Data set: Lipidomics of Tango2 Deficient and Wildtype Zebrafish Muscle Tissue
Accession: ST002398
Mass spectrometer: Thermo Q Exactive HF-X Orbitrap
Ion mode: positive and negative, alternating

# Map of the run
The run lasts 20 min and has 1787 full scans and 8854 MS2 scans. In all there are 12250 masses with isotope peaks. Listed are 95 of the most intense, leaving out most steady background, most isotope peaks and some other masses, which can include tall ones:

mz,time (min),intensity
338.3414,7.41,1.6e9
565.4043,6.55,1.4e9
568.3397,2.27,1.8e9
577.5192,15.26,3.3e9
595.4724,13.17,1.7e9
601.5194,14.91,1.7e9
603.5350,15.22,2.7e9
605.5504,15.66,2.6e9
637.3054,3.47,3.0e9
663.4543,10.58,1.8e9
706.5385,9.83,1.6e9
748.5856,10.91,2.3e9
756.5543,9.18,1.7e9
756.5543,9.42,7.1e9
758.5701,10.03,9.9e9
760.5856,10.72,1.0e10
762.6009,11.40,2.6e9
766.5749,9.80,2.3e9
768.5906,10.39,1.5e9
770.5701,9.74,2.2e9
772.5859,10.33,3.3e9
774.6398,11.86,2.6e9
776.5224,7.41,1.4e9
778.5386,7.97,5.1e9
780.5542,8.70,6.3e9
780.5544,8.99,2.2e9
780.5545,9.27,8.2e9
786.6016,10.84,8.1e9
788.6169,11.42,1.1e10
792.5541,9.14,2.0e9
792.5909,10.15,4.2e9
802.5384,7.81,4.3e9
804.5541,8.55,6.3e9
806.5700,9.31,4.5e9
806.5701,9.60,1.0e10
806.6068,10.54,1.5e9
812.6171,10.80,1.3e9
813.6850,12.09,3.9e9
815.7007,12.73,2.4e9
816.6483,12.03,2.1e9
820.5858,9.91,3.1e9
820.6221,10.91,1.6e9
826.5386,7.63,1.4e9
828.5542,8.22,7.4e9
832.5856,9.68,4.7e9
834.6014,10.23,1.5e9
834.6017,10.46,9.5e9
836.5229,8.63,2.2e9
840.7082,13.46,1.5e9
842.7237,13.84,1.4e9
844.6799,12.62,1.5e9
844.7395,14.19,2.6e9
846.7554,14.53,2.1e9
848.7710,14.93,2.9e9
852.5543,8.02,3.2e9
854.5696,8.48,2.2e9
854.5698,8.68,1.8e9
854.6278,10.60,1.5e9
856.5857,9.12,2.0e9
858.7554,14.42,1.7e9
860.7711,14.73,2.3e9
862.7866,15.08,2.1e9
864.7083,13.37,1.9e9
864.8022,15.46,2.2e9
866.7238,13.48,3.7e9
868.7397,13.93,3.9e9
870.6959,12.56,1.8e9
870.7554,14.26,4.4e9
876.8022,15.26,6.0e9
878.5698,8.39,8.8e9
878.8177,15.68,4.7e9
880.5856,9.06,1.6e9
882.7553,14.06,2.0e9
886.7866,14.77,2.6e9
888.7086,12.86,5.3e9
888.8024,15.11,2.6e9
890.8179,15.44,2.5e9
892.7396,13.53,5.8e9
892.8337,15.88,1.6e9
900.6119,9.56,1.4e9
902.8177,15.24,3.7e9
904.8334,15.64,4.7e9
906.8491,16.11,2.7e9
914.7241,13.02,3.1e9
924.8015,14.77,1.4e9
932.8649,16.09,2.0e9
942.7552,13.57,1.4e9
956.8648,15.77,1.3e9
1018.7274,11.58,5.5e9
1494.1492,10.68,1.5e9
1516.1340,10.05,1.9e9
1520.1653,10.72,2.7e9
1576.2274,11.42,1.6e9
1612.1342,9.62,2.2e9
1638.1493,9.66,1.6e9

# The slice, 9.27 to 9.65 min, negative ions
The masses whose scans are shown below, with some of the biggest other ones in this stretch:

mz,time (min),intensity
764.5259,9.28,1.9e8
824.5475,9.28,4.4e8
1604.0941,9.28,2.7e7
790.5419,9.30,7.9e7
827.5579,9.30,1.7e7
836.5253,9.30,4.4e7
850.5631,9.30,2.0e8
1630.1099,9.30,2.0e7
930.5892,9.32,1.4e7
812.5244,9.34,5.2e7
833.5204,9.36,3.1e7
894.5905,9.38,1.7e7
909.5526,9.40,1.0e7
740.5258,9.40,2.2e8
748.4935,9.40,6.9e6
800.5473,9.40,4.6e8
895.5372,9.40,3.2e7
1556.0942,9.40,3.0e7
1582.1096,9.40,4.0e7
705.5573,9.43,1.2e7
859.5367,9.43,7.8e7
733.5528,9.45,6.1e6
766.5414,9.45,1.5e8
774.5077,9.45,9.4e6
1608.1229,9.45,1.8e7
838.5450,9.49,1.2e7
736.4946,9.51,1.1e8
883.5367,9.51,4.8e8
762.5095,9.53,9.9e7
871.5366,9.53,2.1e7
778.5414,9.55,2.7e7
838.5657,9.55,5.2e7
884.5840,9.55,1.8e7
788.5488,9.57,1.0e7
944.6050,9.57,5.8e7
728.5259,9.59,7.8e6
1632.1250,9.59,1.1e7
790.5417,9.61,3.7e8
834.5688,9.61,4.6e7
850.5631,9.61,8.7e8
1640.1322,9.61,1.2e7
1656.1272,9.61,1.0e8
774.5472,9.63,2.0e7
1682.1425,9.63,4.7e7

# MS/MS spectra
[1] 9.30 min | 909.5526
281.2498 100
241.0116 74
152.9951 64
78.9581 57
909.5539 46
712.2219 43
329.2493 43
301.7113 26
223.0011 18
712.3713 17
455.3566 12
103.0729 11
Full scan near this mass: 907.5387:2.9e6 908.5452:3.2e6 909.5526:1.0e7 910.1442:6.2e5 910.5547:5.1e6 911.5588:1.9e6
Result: Fragments are those of a phosphatidylinositol. Mass fits PI 18:1_22:5, C49H83O13P, as [M-H]-.
Assigned peaks:
281.2498 C18H33O2-
329.2493 C22H33O2-
455.3566 C30H47O3-
909.5539 C49H82O13P- precursor

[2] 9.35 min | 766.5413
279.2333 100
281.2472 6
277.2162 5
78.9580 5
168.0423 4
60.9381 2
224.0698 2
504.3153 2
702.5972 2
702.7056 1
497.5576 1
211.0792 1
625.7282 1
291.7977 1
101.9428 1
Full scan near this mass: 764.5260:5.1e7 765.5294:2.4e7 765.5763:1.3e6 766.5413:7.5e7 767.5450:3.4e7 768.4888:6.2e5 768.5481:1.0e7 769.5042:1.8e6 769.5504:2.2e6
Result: C43H77NO8P-; most likely C43H78NO8P as [M-H]-. No structure assigned. Likely class: Glycerophospholipids. This scan alone may not settle the call.
Possible structures for C43H78NO8P [M-H]- (probability):
CCC=CCC=CCC=CCCCCCCCC(=O)OCC(COP(=O)(O)OCCN(C)C)OC(=O)CCCCCCCCCC=CCCCCCC, p=0.16
other, p=0.84
Assigned peaks:
279.2333 C18H31O2-

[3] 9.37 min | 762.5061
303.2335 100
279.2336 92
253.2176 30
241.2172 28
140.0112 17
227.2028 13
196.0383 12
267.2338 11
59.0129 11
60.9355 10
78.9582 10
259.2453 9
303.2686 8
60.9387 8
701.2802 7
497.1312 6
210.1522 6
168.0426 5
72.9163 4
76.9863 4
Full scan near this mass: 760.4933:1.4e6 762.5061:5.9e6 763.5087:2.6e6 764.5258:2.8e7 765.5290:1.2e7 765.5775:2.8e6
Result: Level 3: PE 18:2_20:4 | C43H74NO8P | [M-H]-. Double-bond positions are not determined.
Assigned peaks:
140.0112 C6H4O4-•
196.0383 C5H11NO5P-
227.2028 C14H27O2-
253.2176 C16H29O2-
267.2338 C17H31O2-
279.2336 C18H31O2-
303.2335 C20H31O2-

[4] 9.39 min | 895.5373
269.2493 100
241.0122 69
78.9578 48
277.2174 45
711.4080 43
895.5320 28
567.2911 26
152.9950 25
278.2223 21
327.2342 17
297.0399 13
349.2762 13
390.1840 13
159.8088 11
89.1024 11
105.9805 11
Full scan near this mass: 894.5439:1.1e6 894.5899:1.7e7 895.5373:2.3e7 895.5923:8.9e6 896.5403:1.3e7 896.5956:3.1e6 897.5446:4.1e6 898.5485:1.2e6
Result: Level 3: PI 17:0_22:6 | C48H81O13P | [M-H]-. Chain lengths come from the fragments; sn-positions and double-bond positions are open.
Assigned peaks:
241.0122 C6H10O8P-
269.2493 C17H33O2-
297.0399 C9H14O9P-
327.2342 C22H31O2-
349.2762 C22H37O3-
895.5320 C48H80O13P- precursor

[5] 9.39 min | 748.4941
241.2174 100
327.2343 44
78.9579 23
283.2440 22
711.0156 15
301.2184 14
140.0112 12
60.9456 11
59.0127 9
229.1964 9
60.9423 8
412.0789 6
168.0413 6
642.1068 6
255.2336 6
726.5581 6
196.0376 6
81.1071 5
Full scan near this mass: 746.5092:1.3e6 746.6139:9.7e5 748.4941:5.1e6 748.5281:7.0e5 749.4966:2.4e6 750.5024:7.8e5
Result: Fragments are those of a phosphatidylethanolamine. Mass fits PE 15:0_22:6, C42H72NO8P, as [M-H]-.
Assigned peaks:
140.0112 C6H4O4-•
229.1964 C17H25-
241.2174 C15H29O2-
255.2336 C16H31O2-
283.2440 C21H31-
301.2184 C20H29O2-
327.2343 C22H31O2-

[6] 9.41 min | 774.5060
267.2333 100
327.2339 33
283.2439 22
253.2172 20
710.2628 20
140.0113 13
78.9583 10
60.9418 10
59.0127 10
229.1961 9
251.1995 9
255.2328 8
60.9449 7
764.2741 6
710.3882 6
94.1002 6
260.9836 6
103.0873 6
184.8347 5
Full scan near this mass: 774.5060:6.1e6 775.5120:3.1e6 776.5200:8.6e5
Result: phosphatidylethanolamine; PE 17:1_22:6; C44H74NO8P; [M-H]-. Chain lengths come from the fragments; sn-positions and double-bond positions are open.
Assigned peaks:
140.0113 C6H4O4-•
267.2333 C17H31O2-
283.2439 C21H31-
327.2339 C22H31O2-

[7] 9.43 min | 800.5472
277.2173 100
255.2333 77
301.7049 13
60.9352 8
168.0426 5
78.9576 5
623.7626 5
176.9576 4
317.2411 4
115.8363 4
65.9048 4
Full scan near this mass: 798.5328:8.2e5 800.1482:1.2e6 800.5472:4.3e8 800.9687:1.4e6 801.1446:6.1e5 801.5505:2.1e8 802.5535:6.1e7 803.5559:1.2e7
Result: The ion is C43H79NO10P-. This scan alone may not settle the call.

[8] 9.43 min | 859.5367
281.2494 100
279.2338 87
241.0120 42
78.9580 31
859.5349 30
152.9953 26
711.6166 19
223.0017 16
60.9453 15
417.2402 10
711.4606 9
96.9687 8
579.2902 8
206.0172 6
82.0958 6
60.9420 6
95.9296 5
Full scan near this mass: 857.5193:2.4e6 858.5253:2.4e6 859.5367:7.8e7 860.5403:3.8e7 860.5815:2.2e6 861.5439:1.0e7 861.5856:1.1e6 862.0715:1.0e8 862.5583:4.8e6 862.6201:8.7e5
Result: Lipid: PI 18:1_18:2 (C45H81O13P, [M-H]-). Double-bond positions are not determined.
Assigned peaks:
223.0017 C6H8O7P-
241.0120 C6H10O8P-
279.2338 C18H31O2-
281.2494 C18H33O2-
859.5349 C45H80O13P- precursor

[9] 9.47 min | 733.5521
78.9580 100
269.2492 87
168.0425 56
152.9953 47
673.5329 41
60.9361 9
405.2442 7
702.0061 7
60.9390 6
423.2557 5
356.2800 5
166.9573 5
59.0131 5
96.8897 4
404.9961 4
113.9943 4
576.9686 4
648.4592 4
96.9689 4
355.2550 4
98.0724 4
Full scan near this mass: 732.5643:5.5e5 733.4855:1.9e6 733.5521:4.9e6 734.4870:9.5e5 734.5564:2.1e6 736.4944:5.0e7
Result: SM 33:1;O2, C38H77N2O6P, [M+HCOO]-; sphingomyelin by its class-specific fragments.
Assigned peaks:
269.2492 C17H33O2-
405.2442 C20H38O6P-
673.5329 C37H74N2O6P- loss of C2H4O2

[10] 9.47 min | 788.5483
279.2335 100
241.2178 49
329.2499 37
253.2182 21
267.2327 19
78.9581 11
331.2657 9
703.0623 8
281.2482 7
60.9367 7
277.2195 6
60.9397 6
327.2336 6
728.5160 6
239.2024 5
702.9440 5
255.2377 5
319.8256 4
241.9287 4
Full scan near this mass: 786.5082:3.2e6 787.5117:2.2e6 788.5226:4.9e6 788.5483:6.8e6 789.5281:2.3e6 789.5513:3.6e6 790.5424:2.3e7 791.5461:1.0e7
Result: Tentative composition C42H79NO10P-.
Assigned peaks:
239.2024 C15H27O2-
241.2178 C15H29O2-
253.2182 C16H29O2-
277.2195 C18H29O2-
279.2335 C18H31O2-
327.2336 C22H31O2-
329.2499 C22H33O2-
331.2657 C22H35O2-

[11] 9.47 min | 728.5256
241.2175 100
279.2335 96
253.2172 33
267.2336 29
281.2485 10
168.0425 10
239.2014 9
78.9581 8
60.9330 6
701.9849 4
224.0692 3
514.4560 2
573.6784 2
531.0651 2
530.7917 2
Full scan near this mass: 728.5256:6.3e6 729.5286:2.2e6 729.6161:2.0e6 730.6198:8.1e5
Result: C40H75NO8P-; most likely C40H76NO8P as [M-H]-. No structure assigned. Likely class: Glycerophospholipids.
Assigned peaks:
241.2175 C15H29O2-
267.2336 C17H31O2-
279.2335 C18H31O2-

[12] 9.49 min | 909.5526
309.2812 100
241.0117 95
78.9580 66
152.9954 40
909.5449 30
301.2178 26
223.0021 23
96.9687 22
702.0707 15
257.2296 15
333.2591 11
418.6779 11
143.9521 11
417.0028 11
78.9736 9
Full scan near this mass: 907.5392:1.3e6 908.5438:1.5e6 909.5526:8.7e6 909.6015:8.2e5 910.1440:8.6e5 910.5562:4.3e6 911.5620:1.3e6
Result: phosphatidylinositol; PI 20:1_20:5; C49H83O13P; [M-H]-. Chain lengths come from the fragments; sn-positions and double-bond positions are open.
Assigned peaks:
223.0021 C6H8O7P-
257.2296 C19H29-
301.2178 C20H29O2-
309.2812 C20H37O2-
909.5449 C49H82O13P- precursor

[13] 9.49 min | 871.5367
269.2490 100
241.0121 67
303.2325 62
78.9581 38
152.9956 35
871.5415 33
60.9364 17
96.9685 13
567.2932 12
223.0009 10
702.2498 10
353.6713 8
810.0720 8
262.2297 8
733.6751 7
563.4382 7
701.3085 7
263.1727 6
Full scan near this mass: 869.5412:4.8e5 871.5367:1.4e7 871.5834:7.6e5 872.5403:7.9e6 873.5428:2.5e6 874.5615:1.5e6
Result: PI 17:0_20:4, C46H81O13P, [M-H]-; phosphatidylinositol by its class-specific fragments. Chain lengths come from the fragments; sn-positions and double-bond positions are open.
Assigned peaks:
152.9956 C3H6O5P-
241.0121 C6H10O8P-
269.2490 C17H33O2-
871.5415 C46H80O13P- precursor

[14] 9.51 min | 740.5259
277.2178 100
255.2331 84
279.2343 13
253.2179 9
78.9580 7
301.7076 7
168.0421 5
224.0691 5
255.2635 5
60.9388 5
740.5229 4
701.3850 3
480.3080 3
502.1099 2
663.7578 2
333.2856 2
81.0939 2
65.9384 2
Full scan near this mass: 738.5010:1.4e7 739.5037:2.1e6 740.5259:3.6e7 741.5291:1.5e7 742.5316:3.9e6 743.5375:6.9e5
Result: C41H75NO8P-; most likely C41H76NO8P as [M-H]-. No structure assigned.
Possible structures for C41H76NO8P [M-H]- (probability):
CCC=CCC=CCC=CCCCCCCCC(=O)OCC(COP(=O)(O)OCCN(C)C)OC(=O)CCCCCCCCCCCCCCC, p=0.19
CCC=CCC=CCC=CCCCCCCCC(=O)OC(COC(=O)CCCCCCCCCCCCCCC)COP(=O)(O)OCCN(C)C, p=0.18
other, p=0.63
Assigned peaks:
253.2179 C16H29O2-
255.2331 C16H31O2-
277.2178 C18H29O2-
279.2343 C18H31O2-
740.5229 C41H75NO8P- precursor

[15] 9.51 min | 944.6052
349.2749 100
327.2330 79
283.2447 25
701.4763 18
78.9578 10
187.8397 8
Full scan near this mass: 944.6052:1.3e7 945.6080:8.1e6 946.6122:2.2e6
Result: Tentative composition C53H87NO11P-.

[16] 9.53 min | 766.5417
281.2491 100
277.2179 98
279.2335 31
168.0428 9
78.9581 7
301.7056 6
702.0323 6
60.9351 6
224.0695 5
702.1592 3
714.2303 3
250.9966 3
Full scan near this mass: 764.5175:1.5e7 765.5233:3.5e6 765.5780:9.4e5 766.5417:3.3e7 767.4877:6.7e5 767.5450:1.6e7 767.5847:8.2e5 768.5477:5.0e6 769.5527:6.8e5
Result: C43H77NO8P-; most likely C43H78NO8P as [M-H]-. No structure assigned.
Possible structures for C43H78NO8P [M-H]- (probability):
CCC=CCC=CCC=CCCCCCCCC(=O)OCC(COP(=O)(O)OCCN(C)C)OC(=O)CCCCCCCCCC=CCCCCCC, p=0.18
other, p=0.82
Assigned peaks:
224.0695 C7H15NO5P-
277.2179 C18H29O2-
279.2335 C18H31O2-
281.2491 C18H33O2-

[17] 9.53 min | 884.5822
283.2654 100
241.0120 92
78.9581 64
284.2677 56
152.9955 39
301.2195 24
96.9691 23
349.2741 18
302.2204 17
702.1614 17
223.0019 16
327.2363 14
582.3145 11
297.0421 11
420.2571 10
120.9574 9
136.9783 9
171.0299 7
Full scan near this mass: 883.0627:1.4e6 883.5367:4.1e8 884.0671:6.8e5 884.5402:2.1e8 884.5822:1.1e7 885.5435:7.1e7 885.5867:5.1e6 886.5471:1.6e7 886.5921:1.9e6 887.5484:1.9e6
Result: Tentative composition C51H83NO9P-. Another ion of the same compound would help confirm this. The spectrum may be mixed.
Assigned peaks:
96.9691 H2O4P-
171.0299 C7H7O5-
223.0019 C6H8O7P-
241.0120 C6H10O8P-
283.2654 C18H35O2-
297.0421 C16H9O6-
301.2195 C20H29O2-
420.2571 C27H34NO3-
582.3145 C34H47O6P-•

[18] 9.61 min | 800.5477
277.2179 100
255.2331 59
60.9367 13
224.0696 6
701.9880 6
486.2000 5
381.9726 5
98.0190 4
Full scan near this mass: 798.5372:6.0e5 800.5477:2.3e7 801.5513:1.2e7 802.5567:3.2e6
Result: The ion is C43H79NO10P-. Likely class: Glycerophospholipids.
Assigned peaks:
224.0696 C7H15NO5P-
255.2331 C16H31O2-
277.2179 C18H29O2-

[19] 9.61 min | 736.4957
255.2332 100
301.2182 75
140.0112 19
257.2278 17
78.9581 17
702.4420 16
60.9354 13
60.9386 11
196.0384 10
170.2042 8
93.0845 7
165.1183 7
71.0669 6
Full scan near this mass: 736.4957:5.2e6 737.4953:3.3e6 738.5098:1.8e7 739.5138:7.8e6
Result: Lipid: PE 16:0_20:5 (C41H72NO8P, [M-H]-).
Assigned peaks:
140.0112 C6H4O4-•
196.0384 C5H11NO5P-
255.2332 C16H31O2-
257.2278 C19H29-
301.2182 C20H29O2-

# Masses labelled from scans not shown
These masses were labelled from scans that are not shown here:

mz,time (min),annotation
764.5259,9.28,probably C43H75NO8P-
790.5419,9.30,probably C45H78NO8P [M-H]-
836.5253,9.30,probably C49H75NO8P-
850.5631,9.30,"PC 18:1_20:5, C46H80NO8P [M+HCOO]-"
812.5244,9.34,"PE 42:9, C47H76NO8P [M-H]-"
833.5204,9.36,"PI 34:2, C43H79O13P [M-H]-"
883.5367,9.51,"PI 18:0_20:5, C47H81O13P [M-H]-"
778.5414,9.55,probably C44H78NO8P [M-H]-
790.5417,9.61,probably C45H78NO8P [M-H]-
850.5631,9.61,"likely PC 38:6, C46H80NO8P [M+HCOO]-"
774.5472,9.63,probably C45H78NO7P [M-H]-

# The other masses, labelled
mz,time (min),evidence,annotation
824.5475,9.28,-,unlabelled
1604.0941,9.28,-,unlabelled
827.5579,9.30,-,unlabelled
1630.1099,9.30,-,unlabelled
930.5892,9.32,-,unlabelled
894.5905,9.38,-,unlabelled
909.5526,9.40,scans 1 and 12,"PI 18:1_22:5, C49H83O13P [M-H]-"
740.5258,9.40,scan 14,probably C41H76NO8P [M-H]-
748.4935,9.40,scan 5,"PE 15:0_22:6, C42H72NO8P [M-H]-"
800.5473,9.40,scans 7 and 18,probably C43H79NO10P-
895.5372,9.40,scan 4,"PI 17:0_22:6, C48H81O13P [M-H]-"
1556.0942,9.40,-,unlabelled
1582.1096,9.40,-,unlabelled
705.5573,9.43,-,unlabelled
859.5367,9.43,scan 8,"PI 18:1_18:2, C45H81O13P [M-H]-"
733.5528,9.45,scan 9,"SM 33:1;O2, C38H77N2O6P [M+HCOO]-"
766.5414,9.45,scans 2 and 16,probably C43H78NO8P [M-H]-
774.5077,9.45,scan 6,"PE 17:1_22:6, C44H74NO8P [M-H]-"
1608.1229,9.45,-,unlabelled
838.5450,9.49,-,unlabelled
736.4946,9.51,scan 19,"PE 16:0_20:5, C41H72NO8P [M-H]-"
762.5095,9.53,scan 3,"PE 18:2_20:4, C43H74NO8P [M-H]-"
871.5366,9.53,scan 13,"PI 17:0_20:4, C46H81O13P [M-H]-"
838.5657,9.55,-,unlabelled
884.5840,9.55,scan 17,tentatively C51H83NO9P- (the spectrum may be mixed)
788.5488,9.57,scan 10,tentatively C42H79NO10P-
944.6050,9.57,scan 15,tentatively C53H87NO11P-
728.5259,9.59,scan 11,probably C40H76NO8P [M-H]-
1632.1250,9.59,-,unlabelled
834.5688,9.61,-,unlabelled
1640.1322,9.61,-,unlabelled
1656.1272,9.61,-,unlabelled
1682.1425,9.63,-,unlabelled